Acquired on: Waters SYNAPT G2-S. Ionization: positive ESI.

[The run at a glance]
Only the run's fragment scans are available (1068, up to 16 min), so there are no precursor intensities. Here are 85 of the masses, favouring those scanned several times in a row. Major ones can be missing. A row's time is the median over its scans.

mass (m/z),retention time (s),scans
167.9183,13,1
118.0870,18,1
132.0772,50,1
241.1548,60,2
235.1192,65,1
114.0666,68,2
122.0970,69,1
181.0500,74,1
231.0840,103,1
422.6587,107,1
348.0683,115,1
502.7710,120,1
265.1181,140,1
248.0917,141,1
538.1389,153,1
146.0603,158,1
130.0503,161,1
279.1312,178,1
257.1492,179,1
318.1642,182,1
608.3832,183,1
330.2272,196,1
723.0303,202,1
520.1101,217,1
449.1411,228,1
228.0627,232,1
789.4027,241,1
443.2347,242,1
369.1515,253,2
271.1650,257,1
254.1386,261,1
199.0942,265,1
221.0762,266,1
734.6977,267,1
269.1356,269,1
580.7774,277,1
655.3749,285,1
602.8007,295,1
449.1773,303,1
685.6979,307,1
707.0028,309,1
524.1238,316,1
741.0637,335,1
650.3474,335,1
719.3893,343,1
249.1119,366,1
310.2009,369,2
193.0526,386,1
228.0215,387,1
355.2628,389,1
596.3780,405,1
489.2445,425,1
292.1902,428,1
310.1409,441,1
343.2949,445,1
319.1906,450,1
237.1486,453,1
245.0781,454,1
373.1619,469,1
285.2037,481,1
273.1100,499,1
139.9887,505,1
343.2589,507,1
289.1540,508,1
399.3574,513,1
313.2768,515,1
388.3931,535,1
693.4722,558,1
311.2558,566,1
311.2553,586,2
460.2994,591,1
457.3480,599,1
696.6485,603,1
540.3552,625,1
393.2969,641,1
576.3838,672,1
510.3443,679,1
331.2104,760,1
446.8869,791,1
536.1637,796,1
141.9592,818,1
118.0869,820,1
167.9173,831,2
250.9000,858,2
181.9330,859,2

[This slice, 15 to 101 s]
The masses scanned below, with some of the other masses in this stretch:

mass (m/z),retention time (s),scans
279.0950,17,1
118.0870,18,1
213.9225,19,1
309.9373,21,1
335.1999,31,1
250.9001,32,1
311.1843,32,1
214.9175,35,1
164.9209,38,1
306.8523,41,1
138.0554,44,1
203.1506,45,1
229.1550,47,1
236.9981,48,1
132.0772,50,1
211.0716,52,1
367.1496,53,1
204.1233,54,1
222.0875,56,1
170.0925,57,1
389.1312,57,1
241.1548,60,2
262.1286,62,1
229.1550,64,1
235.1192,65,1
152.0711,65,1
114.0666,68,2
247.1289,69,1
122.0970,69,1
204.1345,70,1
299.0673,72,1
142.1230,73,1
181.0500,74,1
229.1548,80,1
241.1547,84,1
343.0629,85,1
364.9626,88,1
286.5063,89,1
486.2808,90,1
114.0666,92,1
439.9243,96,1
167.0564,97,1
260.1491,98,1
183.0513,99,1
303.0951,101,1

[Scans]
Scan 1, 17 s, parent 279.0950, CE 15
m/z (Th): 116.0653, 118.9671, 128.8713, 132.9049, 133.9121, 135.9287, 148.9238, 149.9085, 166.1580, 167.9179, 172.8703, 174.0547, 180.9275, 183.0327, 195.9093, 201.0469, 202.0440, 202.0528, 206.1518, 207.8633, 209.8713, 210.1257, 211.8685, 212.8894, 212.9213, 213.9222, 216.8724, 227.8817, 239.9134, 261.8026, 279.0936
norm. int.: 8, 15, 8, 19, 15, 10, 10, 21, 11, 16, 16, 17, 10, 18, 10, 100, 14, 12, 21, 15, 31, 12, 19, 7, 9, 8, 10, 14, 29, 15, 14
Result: Tentatively Triphenylphosphine oxide, O=P(c1ccccc1)(c1ccccc1)c1ccccc1 (C18H15OP, [M+H]+). Some main peaks are unassigned, so the spectrum may be mixed.

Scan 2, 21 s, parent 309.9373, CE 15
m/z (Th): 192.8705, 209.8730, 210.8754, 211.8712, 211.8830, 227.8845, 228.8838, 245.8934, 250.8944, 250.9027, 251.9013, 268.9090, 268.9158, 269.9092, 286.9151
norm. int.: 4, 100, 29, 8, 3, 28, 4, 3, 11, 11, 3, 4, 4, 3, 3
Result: Likely inorganic or metal-containing ion.

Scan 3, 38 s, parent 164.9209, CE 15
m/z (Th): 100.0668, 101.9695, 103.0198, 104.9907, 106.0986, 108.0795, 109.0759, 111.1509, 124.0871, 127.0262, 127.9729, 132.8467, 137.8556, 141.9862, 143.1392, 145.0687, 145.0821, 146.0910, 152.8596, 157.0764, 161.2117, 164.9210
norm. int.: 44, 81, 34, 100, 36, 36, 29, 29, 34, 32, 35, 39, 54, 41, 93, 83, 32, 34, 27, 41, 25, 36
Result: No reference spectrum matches. No confident formula.

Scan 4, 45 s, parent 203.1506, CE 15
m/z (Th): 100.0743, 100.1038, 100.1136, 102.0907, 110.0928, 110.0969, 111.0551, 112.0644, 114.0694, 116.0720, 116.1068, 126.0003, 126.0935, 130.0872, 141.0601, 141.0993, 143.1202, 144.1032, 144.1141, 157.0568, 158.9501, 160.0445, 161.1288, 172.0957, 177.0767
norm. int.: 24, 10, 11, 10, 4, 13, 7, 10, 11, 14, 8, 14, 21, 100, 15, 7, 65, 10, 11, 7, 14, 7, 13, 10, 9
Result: Best ion formula, uncertain: C8H19N4O2+. This spectrum alone may not be enough to confirm it.
Chance of each structure for C8H18N4O2 [M+H]+: Symmetric dimethylarginine, CN=C(NC)NCCCC(N)C(=O)O 0.19; other 0.81
Peak formulas, by exact mass: 102.0907 C5H12NO+; 110.0969 C7H12N+ (CH7N3O2 lost); 111.0551 C5H7N2O+; 116.0720 C5H10NO2+ (C3H9N3 lost); 116.1068 C6H14NO+ (C2H5N3O lost); 130.0872 C6H12NO2+ (C2H7N3 lost); 144.1032 C7H14NO2+ (CH5N3 lost); 144.1141 C6H14N3O+ (C2H5NO lost); 161.1288 C7H17N2O2+ (CH2N2 lost)

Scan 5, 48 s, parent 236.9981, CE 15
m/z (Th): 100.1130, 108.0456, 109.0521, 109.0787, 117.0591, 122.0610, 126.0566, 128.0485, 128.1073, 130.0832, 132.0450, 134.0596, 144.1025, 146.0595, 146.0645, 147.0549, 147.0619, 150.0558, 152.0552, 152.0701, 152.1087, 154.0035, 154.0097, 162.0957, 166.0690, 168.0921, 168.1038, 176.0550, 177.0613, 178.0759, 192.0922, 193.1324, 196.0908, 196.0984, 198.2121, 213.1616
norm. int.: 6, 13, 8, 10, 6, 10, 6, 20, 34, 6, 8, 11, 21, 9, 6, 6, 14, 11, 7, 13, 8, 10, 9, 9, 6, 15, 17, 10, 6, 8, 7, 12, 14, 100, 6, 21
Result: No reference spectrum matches. No confident formula.

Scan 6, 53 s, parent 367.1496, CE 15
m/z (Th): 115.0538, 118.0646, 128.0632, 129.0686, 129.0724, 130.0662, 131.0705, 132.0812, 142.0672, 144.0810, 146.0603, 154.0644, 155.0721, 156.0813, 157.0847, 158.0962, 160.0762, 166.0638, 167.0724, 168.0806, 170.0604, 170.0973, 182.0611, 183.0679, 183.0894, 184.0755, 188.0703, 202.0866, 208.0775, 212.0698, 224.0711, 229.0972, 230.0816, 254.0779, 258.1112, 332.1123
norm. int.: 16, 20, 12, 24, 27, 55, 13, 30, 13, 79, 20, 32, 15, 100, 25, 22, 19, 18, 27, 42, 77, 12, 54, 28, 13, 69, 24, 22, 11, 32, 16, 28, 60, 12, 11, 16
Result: [M+H]+ of C17H22N2O7. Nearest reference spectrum 1-beta-D-Glucopyranosyl-L-tryptophan, C1(O)C(O)C(CO)OC(n2cc(CC(N)C(=O)O)c3ccccc32)C1O; the fit is partial, so an isomer is as likely. Belongs to Nucleosides, nucleotides, and analogues > Nucleoside and nucleotide analogues.
Peak formulas, by exact mass: 118.0646 C8H8N+; 129.0686 C10H9+; 130.0662 C9H8N+; 132.0812 C9H10N+; 144.0810 C10H10N+; 146.0603 C9H8NO+; 156.0813 C11H10N+; 158.0962 C11H12N+; 160.0762 C10H10NO+; 168.0806 C12H10N+; 170.0604 C11H8NO+; 170.0973 C12H12N+; 182.0611 C12H8NO+; 184.0755 C12H10NO+; 188.0703 C11H10NO2+; 202.0866 C12H12NO2+; 208.0775 C14H10NO+; 229.0972 C13H13N2O2+; 230.0816 C13H12NO3+; 258.1112 C15H16NO3+; 332.1123 C17H18NO6+ (H2O + NH3 lost)

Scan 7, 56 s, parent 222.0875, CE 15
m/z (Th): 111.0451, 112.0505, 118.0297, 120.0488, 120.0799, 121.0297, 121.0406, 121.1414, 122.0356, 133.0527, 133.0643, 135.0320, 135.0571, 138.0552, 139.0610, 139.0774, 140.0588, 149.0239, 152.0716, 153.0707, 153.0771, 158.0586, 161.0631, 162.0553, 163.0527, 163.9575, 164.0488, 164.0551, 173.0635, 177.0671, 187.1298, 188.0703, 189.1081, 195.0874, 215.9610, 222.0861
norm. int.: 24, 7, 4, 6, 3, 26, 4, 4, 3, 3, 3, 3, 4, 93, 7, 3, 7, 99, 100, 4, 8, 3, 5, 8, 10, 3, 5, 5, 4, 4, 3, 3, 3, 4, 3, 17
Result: Best ion formula, uncertain: C10H12N3O3+.
Peak formulas, by exact mass: 111.0451 C6H7O2+; 118.0297 C7H4NO+; 121.0297 C7H5O2+; 138.0552 C7H8NO2+ (C3H4N2O lost); 149.0239 C8H5O3+ (C2H7N3 lost); 152.0716 C8H10NO2+ (C2H2N2O lost); 162.0553 C9H8NO2+ (CH4N2O lost); 177.0671 C9H9N2O2+ (CH3NO lost); 222.0861 precursor

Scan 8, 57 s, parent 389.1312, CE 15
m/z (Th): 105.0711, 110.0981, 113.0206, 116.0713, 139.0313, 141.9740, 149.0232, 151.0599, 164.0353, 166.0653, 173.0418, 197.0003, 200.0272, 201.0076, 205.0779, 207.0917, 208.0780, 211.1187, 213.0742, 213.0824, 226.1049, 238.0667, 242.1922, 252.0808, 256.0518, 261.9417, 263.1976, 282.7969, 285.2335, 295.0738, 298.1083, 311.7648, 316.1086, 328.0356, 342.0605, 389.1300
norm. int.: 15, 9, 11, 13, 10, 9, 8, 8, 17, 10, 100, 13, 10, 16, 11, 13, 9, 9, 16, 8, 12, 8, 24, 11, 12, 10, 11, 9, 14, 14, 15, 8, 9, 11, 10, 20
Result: Elutes with scan 6, and the two masses fit one molecule, C17H22N2O7, as [M+H]+ there and [M+Na]+ here. The ion is then C17H22N2NaO7+.
Peak formulas, by exact mass: 105.0711 C8H9+; 113.0206 C3H6NaO3+; 116.0713 C5H10NO2+; 141.9740 C2HNNaO5+; 149.0232 C8H5O3+; 151.0599 C5H11O5+; 164.0353 C8H6NO3+; 166.0653 C12H8N+; 207.0917 C14H11N2+; 226.1049 C9H17NNaO4+; 238.0667 C9H13NNaO5+; 298.1083 C17H16NO4+; 389.1300 precursor

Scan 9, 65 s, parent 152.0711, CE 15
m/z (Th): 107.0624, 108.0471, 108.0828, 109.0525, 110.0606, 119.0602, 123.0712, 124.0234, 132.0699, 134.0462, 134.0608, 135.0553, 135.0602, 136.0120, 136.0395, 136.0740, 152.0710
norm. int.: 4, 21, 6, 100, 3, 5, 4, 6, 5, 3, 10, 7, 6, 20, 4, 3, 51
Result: Best ion formula, uncertain: C8H10NO2+.
Peak formulas, by exact mass: 134.0608 C8H8NO+ (H2O lost); 152.0710 precursor

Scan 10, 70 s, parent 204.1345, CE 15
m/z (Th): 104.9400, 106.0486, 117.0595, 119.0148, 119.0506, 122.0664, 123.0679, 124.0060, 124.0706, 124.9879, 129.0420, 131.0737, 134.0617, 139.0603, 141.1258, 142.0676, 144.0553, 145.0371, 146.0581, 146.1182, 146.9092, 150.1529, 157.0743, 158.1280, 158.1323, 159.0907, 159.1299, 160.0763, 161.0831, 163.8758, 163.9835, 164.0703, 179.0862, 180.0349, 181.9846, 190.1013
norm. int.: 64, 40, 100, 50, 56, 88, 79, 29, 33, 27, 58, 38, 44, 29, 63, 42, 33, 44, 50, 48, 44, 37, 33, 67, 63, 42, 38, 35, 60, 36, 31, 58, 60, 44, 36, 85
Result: Best ion formula, uncertain: C8H18N3O3+. This spectrum alone may not be enough to confirm it. Some main peaks are unassigned, so the spectrum may be mixed.

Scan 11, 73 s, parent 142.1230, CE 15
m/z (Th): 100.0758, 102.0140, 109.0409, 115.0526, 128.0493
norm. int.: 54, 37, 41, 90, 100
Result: Best ion formula, uncertain: C8H16NO+. Some main peaks are unassigned, so the spectrum may be mixed.

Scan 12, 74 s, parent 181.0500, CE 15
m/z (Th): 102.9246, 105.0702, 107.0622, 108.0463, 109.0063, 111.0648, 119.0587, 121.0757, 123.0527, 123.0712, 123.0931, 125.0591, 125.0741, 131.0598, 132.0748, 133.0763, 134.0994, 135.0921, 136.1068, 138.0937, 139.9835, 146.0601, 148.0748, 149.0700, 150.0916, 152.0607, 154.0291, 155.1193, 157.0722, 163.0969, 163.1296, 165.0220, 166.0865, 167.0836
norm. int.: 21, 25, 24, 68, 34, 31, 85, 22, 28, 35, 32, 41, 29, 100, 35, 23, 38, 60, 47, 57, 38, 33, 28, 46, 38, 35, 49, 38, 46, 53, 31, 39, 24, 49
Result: Best ion formula, uncertain: C9H9O4+. This scan alone may not settle the call. Some main peaks are unassigned, so the spectrum may be mixed. The spectrum may be mixed.

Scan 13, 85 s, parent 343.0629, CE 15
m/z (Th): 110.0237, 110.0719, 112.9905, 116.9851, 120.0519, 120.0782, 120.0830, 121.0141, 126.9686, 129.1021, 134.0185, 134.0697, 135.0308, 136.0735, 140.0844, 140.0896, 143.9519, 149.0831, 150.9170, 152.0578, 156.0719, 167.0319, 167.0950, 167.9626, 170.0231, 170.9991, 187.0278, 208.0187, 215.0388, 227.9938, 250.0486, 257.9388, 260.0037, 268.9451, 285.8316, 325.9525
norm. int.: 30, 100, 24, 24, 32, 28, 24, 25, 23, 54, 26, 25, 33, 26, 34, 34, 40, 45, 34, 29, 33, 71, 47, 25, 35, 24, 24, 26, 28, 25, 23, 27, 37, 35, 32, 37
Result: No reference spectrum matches. No confident formula. Losses from the precursor: C6H8O6 to 167.0319. Low-mass fragments fit 110.0237 C5H4NO2+.

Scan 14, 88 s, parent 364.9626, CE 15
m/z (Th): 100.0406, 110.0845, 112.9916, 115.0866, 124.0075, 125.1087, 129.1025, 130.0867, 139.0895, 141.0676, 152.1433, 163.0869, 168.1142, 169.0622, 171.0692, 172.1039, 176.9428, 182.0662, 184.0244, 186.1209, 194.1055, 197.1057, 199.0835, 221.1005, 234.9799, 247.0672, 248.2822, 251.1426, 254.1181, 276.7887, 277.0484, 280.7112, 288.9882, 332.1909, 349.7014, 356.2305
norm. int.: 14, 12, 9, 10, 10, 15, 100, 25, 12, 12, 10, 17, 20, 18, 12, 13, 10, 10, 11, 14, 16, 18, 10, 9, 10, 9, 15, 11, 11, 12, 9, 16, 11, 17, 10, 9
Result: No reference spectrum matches. No confident formula. Low-mass fragments fit 152.1433 C10H18N+, 125.1087 C7H13N2+, 115.0866 C5H11N2O+, 100.0406 C4H6NO2+. The spectrum may be mixed.

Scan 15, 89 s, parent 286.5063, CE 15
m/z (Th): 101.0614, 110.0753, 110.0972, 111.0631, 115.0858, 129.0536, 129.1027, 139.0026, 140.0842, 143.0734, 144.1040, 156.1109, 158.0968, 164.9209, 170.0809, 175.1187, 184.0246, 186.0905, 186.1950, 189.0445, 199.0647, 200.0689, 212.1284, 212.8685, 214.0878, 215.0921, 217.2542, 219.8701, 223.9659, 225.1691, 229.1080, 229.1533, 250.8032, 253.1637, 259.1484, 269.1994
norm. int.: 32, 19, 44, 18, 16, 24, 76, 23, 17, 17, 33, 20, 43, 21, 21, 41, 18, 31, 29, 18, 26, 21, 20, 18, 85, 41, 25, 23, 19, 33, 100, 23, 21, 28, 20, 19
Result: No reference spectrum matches. No confident formula.

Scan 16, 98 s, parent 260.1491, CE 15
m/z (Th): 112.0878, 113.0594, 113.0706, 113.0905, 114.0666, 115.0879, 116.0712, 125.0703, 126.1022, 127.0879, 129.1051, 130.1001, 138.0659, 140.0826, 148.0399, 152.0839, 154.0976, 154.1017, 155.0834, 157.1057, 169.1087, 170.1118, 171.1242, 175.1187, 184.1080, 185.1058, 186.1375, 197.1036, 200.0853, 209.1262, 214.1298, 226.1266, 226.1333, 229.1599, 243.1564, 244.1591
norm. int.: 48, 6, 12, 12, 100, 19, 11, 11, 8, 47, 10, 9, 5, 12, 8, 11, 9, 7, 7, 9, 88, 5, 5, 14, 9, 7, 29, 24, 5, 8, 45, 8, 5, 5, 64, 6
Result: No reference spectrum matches. No confident formula. Low-mass fragments fit 127.0879 C6H11N2O+, 116.0712 C5H10NO2+, 115.0879 C5H11N2O+.

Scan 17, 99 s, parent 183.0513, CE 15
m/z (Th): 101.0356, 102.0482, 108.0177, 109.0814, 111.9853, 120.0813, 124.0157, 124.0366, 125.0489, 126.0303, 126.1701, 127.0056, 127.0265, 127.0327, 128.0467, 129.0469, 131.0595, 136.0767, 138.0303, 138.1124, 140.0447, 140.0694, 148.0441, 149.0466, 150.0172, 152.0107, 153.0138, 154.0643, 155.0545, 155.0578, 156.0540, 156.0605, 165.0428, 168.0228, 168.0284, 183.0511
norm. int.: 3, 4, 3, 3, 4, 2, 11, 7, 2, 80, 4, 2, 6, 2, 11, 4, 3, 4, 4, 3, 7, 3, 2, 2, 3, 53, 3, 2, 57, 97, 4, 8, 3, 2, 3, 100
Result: C6H7N4O3+; most likely C6H6N4O3 as [M+H]+. No structure assigned. Class: Imidazopyrimidines. This scan alone may not settle the call.
Chance of each structure for C6H6N4O3 [M+H]+: 1-methyluric acid, Cn1c(=O)[nH]c2[nH]c(=O)[nH]c2c1=O 0.33; 3-methyl-4,9-dihydropurine-2,6,8-trione, CN1C(=O)NC(=O)C2=NC(=O)NC21 0.25; CN1C(=O)NC(=N)C(=NC=O)C1=O 0.16; 2-methoxy-7,9-dihydro-1H-purine-6,8-dione, COc1nc2[nH]c(=O)[nH]c2c(=O)[nH]1 0.07; other 0.19
Peak formulas, by exact mass: 126.0303 C4H4N3O2+ (C2H3NO lost); 128.0467 C4H6N3O2+ (C2HNO lost); 140.0447 C5H6N3O2+ (HNCO lost); 155.0578 C5H7N4O2+ (CO lost); 183.0511 precursor

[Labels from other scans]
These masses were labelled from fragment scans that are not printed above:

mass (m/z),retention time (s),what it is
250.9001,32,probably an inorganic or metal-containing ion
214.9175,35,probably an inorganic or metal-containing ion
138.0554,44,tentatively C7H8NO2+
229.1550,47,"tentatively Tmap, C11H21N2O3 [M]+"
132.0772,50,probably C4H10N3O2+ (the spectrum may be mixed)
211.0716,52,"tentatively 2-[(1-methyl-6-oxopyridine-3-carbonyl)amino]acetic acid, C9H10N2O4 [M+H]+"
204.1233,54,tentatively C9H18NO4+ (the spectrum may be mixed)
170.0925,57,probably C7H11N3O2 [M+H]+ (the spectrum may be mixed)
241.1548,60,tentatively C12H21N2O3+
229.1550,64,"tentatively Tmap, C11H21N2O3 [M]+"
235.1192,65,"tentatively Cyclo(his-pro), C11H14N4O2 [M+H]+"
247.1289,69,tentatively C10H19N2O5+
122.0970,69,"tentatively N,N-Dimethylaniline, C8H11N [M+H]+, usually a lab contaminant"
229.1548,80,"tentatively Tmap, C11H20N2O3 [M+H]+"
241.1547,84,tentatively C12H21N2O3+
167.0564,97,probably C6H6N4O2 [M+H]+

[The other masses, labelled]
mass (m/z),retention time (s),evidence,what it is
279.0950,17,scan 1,"tentatively Triphenylphosphine oxide, C18H15OP [M+H]+ (the spectrum may be mixed), usually a lab contaminant"
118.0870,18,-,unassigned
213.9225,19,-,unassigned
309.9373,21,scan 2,probably an inorganic or metal-containing ion
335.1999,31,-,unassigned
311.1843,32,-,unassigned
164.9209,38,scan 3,unassigned
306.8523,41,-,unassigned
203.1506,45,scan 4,tentatively C8H19N4O2+
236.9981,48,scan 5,unassigned
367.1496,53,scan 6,"tentatively 1-beta-D-Glucopyranosyl-L-tryptophan or an isomer, C17H22N2O7 [M+H]+"
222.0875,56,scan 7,tentatively C10H12N3O3+
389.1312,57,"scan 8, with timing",probably [M+Na]+ of the molecule that gives 367.1496 (tentatively 1-beta-D-Glucopyranosyl-L-tryptophan or an isomer)
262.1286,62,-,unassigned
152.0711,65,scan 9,tentatively C8H10NO2+
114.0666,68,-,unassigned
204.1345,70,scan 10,tentatively C8H18N3O3+ (the spectrum may be mixed)
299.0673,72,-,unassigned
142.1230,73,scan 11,tentatively C8H16NO+ (the spectrum may be mixed)
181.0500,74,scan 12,tentatively C9H9O4+ (the spectrum may be mixed)
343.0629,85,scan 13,unassigned
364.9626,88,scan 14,unassigned
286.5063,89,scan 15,unassigned
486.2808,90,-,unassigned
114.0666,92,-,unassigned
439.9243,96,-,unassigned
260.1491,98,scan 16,unassigned
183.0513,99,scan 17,probably C6H6N4O3 [M+H]+
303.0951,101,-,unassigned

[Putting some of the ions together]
- At 53 s, 2 masses probably come from one molecule, tentatively 1-beta-D-Glucopyranosyl-L-tryptophan or an isomer (C17H22N2O7): 367.1496 [M+H]+ and 389.1312 [M+Na]+.